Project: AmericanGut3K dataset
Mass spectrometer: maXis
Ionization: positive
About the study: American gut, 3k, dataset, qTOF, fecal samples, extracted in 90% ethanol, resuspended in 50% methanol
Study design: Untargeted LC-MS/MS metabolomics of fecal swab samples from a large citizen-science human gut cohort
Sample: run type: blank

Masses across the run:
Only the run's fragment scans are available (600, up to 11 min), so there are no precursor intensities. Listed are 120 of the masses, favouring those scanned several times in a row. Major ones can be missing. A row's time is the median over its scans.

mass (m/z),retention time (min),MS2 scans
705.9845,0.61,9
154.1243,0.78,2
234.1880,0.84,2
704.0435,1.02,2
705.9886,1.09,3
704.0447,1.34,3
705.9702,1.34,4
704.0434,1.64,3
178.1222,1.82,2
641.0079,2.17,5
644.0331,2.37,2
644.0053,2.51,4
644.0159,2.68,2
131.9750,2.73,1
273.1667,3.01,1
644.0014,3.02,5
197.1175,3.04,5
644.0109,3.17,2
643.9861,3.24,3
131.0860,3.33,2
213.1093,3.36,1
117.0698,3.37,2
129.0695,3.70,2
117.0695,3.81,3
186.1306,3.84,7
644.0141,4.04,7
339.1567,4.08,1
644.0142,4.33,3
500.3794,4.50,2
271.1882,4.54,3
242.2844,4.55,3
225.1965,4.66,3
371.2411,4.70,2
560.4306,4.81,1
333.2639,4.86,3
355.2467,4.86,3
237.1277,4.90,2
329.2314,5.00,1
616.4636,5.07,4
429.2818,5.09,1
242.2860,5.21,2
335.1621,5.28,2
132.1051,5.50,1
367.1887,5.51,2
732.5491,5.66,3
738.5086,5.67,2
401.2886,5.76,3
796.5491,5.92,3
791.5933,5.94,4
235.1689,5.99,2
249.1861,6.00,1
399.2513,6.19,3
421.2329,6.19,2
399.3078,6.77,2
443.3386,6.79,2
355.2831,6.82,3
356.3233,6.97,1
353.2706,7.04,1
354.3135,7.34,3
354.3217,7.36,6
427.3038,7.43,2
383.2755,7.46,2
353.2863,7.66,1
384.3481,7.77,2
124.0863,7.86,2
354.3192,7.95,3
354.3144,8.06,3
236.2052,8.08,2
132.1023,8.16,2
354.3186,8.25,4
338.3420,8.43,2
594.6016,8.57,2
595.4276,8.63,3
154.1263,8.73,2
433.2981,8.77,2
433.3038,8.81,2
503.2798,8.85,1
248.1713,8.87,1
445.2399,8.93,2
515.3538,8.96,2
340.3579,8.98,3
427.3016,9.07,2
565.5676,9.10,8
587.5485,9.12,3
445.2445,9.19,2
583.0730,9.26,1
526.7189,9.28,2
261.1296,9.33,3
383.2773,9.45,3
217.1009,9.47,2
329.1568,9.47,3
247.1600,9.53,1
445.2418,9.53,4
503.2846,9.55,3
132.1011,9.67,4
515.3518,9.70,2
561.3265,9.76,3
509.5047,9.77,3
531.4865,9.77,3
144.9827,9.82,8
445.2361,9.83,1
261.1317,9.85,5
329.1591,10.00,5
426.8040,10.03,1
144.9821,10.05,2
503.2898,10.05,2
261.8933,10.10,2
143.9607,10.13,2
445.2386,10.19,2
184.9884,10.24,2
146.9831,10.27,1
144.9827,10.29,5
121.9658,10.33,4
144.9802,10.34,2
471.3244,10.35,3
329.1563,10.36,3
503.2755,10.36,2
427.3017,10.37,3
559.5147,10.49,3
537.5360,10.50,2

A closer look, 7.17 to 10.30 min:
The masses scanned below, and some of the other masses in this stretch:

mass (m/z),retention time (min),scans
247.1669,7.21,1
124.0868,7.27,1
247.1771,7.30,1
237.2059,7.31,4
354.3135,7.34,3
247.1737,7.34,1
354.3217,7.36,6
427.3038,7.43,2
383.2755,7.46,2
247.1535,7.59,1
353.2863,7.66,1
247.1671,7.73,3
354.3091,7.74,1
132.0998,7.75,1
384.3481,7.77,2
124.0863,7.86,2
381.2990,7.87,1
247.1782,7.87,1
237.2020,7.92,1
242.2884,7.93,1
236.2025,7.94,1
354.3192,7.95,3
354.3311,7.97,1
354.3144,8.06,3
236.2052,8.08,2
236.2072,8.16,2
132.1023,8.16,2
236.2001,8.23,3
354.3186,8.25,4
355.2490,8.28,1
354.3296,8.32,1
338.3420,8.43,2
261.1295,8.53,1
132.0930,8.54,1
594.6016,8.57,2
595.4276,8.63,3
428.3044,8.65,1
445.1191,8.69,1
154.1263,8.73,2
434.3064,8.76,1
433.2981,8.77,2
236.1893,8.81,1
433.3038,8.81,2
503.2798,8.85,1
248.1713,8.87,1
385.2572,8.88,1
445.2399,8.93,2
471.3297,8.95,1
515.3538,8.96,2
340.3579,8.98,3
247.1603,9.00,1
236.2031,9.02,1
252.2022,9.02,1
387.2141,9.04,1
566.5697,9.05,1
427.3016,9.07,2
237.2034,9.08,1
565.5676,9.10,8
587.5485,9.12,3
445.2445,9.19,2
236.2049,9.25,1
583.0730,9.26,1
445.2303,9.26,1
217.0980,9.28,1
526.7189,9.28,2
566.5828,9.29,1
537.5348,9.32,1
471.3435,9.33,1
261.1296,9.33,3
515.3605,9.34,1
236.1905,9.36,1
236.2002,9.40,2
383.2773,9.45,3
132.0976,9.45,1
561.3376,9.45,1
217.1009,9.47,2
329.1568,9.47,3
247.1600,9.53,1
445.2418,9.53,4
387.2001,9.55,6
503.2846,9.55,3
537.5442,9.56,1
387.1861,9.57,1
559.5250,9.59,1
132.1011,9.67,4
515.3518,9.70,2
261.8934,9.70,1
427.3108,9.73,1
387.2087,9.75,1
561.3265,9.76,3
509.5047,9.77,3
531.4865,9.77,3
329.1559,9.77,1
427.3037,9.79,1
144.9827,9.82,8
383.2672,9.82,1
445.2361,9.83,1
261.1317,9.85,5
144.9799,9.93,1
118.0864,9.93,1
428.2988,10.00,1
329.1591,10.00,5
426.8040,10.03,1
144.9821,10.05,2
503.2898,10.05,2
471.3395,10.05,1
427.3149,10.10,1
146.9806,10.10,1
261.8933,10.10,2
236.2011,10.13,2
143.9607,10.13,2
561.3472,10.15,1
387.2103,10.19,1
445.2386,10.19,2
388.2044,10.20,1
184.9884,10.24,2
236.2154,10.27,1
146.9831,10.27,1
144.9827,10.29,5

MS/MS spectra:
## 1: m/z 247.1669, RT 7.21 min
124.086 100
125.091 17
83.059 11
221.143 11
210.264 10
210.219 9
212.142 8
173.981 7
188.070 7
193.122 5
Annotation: Ion formula probably C12H19N6+. This scan alone may not settle the call.
Fragment ions: 124.086: C6H10N3+ | 83.059: C4H7N2+

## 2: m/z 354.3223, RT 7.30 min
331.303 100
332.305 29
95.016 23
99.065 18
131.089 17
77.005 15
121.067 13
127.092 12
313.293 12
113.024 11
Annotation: Small ions: 113.024 C5H5O3+. Formula: undetermined. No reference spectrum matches.

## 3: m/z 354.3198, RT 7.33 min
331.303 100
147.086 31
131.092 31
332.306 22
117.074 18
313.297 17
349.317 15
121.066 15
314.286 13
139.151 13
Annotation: Formula: undetermined. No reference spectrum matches.

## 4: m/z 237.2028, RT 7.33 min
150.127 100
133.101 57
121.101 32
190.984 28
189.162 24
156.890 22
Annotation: Formula: undetermined. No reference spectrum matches.

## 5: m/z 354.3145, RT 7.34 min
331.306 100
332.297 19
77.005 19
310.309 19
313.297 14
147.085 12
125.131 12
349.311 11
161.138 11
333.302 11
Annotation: Formula: undetermined. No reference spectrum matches.

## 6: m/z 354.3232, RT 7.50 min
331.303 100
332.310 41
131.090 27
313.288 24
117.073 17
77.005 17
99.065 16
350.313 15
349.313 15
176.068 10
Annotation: Formula: undetermined. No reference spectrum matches.

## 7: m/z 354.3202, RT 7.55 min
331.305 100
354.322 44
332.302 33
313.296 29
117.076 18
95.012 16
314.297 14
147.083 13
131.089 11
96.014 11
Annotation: Small ions: 95.012 C5H3O2+. Formula: undetermined. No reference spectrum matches.

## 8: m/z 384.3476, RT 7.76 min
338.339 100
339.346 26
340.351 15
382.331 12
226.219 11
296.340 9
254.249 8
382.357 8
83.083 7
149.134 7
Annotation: C23H46NO3+; most likely C23H45NO3 as [M+H]+. No structure assigned.
Fragment ions: 338.339: C22H44NO+ loss of CH2O2
Chance of each structure for C23H45NO3 [M+H]+: 2-amino-8-oxotricosanoic acid, CCCCCCCCCCCCCCCC(=O)CCCCCC(N)C(=O)O (0.15) | not listed (0.85)

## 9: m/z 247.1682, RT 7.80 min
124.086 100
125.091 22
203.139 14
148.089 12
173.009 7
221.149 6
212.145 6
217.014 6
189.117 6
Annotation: Ion formula probably C12H19N6+. This scan alone may not settle the call.
Fragment ions: 124.086: C6H10N3+

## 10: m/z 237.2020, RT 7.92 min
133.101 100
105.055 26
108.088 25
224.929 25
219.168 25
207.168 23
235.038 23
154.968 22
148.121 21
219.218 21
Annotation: Formula: undetermined. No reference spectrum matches.

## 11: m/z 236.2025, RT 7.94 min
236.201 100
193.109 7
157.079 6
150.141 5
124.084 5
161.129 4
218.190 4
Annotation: Ion formula probably C15H26NO+. This scan alone may not settle the call.

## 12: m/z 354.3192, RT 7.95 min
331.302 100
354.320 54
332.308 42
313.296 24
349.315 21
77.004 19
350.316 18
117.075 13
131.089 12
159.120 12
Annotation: Formula: undetermined. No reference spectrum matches.

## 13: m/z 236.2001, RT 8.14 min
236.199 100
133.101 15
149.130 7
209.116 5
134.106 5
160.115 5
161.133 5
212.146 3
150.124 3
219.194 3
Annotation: Ion formula probably C15H26NO+.

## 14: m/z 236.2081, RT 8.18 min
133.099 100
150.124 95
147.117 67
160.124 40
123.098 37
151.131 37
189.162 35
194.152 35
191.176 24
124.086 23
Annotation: Formula: undetermined. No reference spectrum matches.

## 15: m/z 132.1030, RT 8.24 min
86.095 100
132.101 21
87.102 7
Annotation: C6H14NO2+; most likely C6H13NO2 as [M+H]+. No structure assigned. Class: Carboxylic acids and derivatives.
Fragment ions: 132.101: precursor | 86.095: C5H12N+ loss of CH2O2
Chance of each structure for C6H13NO2 [M+H]+: Leucine, CC(C)CC(N)C(=O)O (0.25) | Isoleucine, CCC(C)C(N)C(=O)O (0.08) | not listed (0.67)

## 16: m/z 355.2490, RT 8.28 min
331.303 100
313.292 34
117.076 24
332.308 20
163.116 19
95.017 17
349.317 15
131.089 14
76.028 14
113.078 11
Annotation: Formula: undetermined. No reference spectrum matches.

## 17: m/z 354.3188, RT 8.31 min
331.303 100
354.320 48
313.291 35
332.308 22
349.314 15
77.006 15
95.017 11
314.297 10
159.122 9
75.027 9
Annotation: Formula: undetermined. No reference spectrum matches.

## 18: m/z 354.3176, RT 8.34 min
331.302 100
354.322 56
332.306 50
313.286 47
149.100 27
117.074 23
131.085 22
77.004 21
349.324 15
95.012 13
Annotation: Small ions: 131.085 C10H11+, 95.012 C5H3O2+. Formula: undetermined. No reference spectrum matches.

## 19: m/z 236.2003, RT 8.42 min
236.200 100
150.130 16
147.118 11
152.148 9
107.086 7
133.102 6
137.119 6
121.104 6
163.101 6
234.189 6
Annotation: Ion formula probably C15H26NO+.

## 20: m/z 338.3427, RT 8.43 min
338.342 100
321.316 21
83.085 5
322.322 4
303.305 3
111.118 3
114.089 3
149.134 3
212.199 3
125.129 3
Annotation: Likely the lipid FA 22:1 amide (C22H43NO, [M+H]+).

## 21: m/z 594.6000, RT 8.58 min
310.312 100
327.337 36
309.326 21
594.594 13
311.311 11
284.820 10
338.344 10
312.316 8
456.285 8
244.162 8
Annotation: Ion formula probably C38H77N2O2+. The selected precursor is its M+1 isotope peak.

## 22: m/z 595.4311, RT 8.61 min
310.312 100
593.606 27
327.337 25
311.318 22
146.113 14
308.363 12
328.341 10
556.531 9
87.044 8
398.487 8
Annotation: Ion formula probably C36H60NaO5+. This ion alone may not settle the call. Much of the strong signal is not assigned to this ion.

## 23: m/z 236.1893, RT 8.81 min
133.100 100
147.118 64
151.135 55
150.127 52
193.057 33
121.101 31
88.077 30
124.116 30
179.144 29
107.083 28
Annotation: Formula: undetermined. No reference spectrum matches.

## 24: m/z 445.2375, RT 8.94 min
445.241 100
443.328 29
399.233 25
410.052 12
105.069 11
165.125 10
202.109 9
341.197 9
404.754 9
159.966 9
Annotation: Neutral losses: CH2O2 to 399.233. Small ions: 105.069 C8H9+. Formula: undetermined. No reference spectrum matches.

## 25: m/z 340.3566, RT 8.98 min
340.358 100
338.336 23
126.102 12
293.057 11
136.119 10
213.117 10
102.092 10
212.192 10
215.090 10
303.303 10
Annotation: Ion formula probably C22H46NO+. This scan alone may not settle the call.

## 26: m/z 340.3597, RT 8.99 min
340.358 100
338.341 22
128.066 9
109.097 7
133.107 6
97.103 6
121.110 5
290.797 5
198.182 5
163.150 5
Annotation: Ion formula probably C22H46NO+. This scan alone may not settle the call.

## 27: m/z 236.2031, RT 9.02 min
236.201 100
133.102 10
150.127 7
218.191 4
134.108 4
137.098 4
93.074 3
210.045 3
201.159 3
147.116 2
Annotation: Neutral losses: H2O to 218.191. Small ions: 133.102 C10H13+. Formula: undetermined. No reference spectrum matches.

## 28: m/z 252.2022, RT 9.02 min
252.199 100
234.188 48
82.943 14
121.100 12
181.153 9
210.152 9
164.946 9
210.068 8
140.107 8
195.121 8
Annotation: Formula: undetermined. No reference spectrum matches.

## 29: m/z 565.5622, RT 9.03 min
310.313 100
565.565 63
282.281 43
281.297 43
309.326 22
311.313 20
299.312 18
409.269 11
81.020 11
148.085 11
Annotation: Ion formula probably C36H73N2O2+. This scan alone may not settle the call.

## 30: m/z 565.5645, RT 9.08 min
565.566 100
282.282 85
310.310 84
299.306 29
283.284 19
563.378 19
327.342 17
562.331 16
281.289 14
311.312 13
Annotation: Ion formula probably C36H73N2O2+.

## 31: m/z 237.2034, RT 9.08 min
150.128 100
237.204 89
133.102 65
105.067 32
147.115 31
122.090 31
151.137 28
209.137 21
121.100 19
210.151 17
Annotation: Formula: undetermined. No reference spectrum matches.

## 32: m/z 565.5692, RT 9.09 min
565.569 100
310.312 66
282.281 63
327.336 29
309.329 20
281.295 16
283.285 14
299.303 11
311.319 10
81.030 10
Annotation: Likely N-[2-(hexadecanoylamino)ethyl]octadecanamide, CCCCCCCCCCCCCCCCCC(=O)NCCNC(=O)CCCCCCCCCCCCCCC or a close isomer (C36H72N2O2, [M+H]+). Class: Fatty Acyls. This scan alone may not settle the call.
Fragment ions: 565.569: precursor | 327.336: C20H43N2O+ | 310.312: C20H40NO+ | 281.295: C18H37N2+

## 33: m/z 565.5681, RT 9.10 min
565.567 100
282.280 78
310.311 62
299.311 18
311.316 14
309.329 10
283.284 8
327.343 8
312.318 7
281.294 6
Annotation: Composition C36H73N2O2+; not identified further. This scan alone may not settle the call.

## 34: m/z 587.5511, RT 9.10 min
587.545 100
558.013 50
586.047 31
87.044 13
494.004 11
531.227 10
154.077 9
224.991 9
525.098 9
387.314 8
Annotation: Appears at about the same time as scan 32, and the two masses fit one molecule, C36H72N2O2, as [M+H]+ there and [M+Na]+ here. That would make the ion C36H72N2NaO2+.

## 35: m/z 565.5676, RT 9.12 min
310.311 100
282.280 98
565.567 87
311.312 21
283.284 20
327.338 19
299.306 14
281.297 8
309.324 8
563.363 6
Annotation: Likely N-[2-(hexadecanoylamino)ethyl]octadecanamide, CCCCCCCCCCCCCCCCCC(=O)NCCNC(=O)CCCCCCCCCCCCCCC or a close isomer (C36H72N2O2, [M+H]+).
Fragment ions: 565.567: precursor | 327.338: C20H43N2O+ | 310.311: C20H40NO+ | 309.324: C20H41N2+ | 299.306: C18H39N2O+ | 282.280: C18H36NO+

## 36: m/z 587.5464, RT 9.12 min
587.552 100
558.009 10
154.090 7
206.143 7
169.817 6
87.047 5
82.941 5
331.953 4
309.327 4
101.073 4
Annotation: Elutes with scan 32, and together they fit one molecule, C36H72N2O2, as [M+H]+ there and [M+Na]+ here. The ion is then C36H72N2NaO2+.

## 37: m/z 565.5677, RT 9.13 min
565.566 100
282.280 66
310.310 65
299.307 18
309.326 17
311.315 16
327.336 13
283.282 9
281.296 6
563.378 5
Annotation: Likely N-[2-(hexadecanoylamino)ethyl]octadecanamide, CCCCCCCCCCCCCCCCCC(=O)NCCNC(=O)CCCCCCCCCCCCCCC or a close isomer (C36H72N2O2, [M+H]+).
Fragment ions: 565.566: precursor | 327.336: C20H43N2O+ | 310.310: C20H40NO+ | 309.326: C20H41N2+ | 299.307: C18H39N2O+ | 282.280: C18H36NO+

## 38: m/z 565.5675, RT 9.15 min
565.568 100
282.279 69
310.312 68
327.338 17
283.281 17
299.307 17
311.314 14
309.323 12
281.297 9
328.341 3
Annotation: Composition C36H73N2O2+; not identified further. This scan alone may not settle the call.

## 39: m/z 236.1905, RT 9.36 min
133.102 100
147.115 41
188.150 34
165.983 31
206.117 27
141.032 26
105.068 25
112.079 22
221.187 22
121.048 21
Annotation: Formula: undetermined. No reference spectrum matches.

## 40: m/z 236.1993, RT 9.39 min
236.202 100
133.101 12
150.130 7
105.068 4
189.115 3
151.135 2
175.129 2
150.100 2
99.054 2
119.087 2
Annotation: Composition C15H26NO+; not identified further. This scan alone may not settle the call.

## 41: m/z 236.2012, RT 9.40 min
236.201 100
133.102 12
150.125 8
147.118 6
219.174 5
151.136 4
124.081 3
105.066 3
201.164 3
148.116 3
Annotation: Composition C15H26NO+; not identified further.

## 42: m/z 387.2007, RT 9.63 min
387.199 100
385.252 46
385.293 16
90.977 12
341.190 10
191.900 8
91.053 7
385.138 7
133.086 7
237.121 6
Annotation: Small ions: 133.086 C6H13O3+, 91.053 C7H7+. Formula: undetermined. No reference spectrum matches.

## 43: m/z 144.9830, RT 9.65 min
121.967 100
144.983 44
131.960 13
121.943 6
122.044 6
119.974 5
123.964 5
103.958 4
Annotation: Likely chromium adduct ion: CrC2H7NO3+.

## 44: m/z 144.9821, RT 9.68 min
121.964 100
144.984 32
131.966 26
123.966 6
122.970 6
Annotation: Reads as inorganic or metal-containing ion.

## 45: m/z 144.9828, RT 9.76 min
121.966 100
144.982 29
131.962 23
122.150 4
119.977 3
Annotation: Ion formula probably C5H2N2NaS+. This scan alone may not settle the call. Much of the strong signal is not assigned to this ion.

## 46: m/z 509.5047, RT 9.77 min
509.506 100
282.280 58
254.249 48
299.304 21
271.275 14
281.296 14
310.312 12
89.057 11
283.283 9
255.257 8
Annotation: Ion formula probably C32H65N2O2+. This scan alone may not settle the call.
Fragment ions: 509.506: precursor | 299.304: C18H39N2O+ | 282.280: C18H36NO+ | 281.296: C18H37N2+ | 271.275: C16H35N2O+
Chance of each structure for C32H64N2O2 [M+H]+: N-[2-(tetradecanoylamino)ethyl]hexadecanamide, CCCCCCCCCCCCCCCC(=O)NCCNC(=O)CCCCCCCCCCCCC (0.11) | N-[4-(tetradecanoylamino)butyl]tetradecanamide, CCCCCCCCCCCCCC(=O)NCCCCNC(=O)CCCCCCCCCCCCC (0.03) | not listed (0.86)

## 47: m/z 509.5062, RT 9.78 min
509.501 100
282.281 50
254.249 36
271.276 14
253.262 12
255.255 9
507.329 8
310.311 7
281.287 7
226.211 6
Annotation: Ion formula probably C32H65N2O2+. This scan alone may not settle the call.

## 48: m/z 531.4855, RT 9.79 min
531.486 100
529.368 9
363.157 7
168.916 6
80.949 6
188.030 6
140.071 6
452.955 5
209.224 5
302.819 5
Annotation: Composition C32H64N2NaO2+; not identified further. This ion alone may not settle the call.

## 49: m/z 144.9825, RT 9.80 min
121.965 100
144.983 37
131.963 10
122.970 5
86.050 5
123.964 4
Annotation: Reads as inorganic or metal-containing ion.

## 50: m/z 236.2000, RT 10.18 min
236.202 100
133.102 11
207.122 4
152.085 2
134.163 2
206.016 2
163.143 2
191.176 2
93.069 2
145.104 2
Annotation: Ion formula probably C15H26NO+.

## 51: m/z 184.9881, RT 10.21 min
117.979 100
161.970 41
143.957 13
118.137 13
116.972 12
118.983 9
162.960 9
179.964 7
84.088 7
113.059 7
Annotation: Reads as inorganic or metal-containing ion.

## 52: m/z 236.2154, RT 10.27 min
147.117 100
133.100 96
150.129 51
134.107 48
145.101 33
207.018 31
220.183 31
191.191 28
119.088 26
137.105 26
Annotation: Formula: undetermined. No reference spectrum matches.

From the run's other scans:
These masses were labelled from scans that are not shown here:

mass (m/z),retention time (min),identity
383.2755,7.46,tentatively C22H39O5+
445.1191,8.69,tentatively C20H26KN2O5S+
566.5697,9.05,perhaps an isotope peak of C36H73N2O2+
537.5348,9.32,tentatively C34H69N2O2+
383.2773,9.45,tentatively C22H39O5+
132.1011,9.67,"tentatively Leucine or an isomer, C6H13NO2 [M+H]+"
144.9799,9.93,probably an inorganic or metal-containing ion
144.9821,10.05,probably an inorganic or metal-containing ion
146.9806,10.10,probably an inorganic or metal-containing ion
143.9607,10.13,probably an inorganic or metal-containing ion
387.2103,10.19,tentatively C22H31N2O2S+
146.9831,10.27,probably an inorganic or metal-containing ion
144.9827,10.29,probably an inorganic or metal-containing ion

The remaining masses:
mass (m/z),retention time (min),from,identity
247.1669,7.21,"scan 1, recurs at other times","tentatively C12H19N6+ (perhaps background, or a peak's tail)"
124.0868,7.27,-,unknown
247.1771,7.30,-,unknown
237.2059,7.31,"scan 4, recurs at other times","unknown (perhaps background, or a peak's tail)"
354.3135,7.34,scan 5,unknown
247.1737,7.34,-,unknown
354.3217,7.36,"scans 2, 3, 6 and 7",unknown
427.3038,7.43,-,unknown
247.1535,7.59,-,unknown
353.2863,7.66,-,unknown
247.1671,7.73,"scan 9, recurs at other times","tentatively C12H19N6+ (perhaps background, or a peak's tail)"
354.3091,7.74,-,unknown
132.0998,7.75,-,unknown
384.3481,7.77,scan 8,probably C23H45NO3 [M+H]+
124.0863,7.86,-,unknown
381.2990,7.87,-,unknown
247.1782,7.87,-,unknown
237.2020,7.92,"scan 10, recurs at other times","unknown (perhaps background, or a peak's tail)"
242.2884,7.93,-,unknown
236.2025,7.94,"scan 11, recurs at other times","tentatively C15H26NO+ (perhaps background, or a peak's tail)"
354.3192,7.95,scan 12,unknown
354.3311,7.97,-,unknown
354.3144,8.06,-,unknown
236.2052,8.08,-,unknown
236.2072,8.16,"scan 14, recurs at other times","unknown (perhaps background, or a peak's tail)"
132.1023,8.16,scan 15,probably C6H13NO2 [M+H]+
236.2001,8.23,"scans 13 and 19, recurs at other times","tentatively C15H26NO+ (perhaps background, or a peak's tail)"
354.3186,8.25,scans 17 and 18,unknown
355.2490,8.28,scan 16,unknown
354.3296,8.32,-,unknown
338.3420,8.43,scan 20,"likely FA 22:1 amide, C22H43NO [M+H]+, usually a lab contaminant"
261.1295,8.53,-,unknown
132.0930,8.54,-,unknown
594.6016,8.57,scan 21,perhaps an isotope peak of C38H77N2O2+
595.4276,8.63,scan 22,tentatively C36H60NaO5+ (the spectrum may be mixed)
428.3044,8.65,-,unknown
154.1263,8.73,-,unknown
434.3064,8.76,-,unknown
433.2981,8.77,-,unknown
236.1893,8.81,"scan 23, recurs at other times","unknown (perhaps background, or a peak's tail)"
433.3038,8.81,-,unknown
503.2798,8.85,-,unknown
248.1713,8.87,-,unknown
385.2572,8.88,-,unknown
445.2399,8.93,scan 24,unknown
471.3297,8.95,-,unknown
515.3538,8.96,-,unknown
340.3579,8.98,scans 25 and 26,tentatively C22H46NO+
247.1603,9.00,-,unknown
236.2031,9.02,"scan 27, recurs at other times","unknown (perhaps background, or a peak's tail)"
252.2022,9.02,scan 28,unknown
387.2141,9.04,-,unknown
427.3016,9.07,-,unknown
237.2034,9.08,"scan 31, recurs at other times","unknown (perhaps background, or a peak's tail)"
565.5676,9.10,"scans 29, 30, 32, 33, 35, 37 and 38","likely N-[2-(hexadecanoylamino)ethyl]octadecanamide or an isomer, C36H72N2O2 [M+H]+, usually a lab contaminant"
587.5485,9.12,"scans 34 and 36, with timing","probably [M+Na]+ of the molecule that gives 565.5676 (likely N-[2-(hexadecanoylamino)ethyl]octadecanamide or an isomer), usually a lab contaminant"
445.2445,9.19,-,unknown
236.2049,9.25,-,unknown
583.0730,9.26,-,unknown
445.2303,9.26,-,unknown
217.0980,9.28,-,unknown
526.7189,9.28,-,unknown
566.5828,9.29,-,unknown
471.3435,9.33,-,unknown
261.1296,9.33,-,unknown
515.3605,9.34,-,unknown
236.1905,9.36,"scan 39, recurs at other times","unknown (perhaps background, or a peak's tail)"
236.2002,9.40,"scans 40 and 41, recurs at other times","probably C15H26NO+ (perhaps background, or a peak's tail)"
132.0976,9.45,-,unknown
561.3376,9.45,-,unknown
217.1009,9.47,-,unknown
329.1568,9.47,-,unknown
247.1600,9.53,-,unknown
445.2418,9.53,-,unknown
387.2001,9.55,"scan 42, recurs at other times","unknown (perhaps background, or a peak's tail)"
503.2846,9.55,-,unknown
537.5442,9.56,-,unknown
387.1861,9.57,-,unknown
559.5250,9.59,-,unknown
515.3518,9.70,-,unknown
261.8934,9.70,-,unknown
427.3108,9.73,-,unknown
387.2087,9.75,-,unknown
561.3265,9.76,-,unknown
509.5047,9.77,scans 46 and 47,tentatively C32H65N2O2+
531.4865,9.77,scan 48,probably C32H64N2NaO2+
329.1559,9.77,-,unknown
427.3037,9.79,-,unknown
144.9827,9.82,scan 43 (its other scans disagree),probably a chromium adduct ion
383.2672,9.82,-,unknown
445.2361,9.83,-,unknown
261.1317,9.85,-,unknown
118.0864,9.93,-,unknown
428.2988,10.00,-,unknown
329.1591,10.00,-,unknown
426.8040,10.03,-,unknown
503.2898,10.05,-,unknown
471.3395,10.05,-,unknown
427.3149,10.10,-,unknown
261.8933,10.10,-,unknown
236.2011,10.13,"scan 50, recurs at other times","tentatively C15H26NO+ (perhaps background, or a peak's tail)"
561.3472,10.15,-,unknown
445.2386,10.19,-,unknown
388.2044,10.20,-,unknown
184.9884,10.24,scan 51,probably an inorganic or metal-containing ion
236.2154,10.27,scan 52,unknown

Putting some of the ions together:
- At 9.10 min, 2 masses probably come from one molecule, likely N-[2-(hexadecanoylamino)ethyl]octadecanamide or an isomer (C36H72N2O2), usually a lab contaminant: 565.5676 [M+H]+ and 587.5485 [M+Na]+.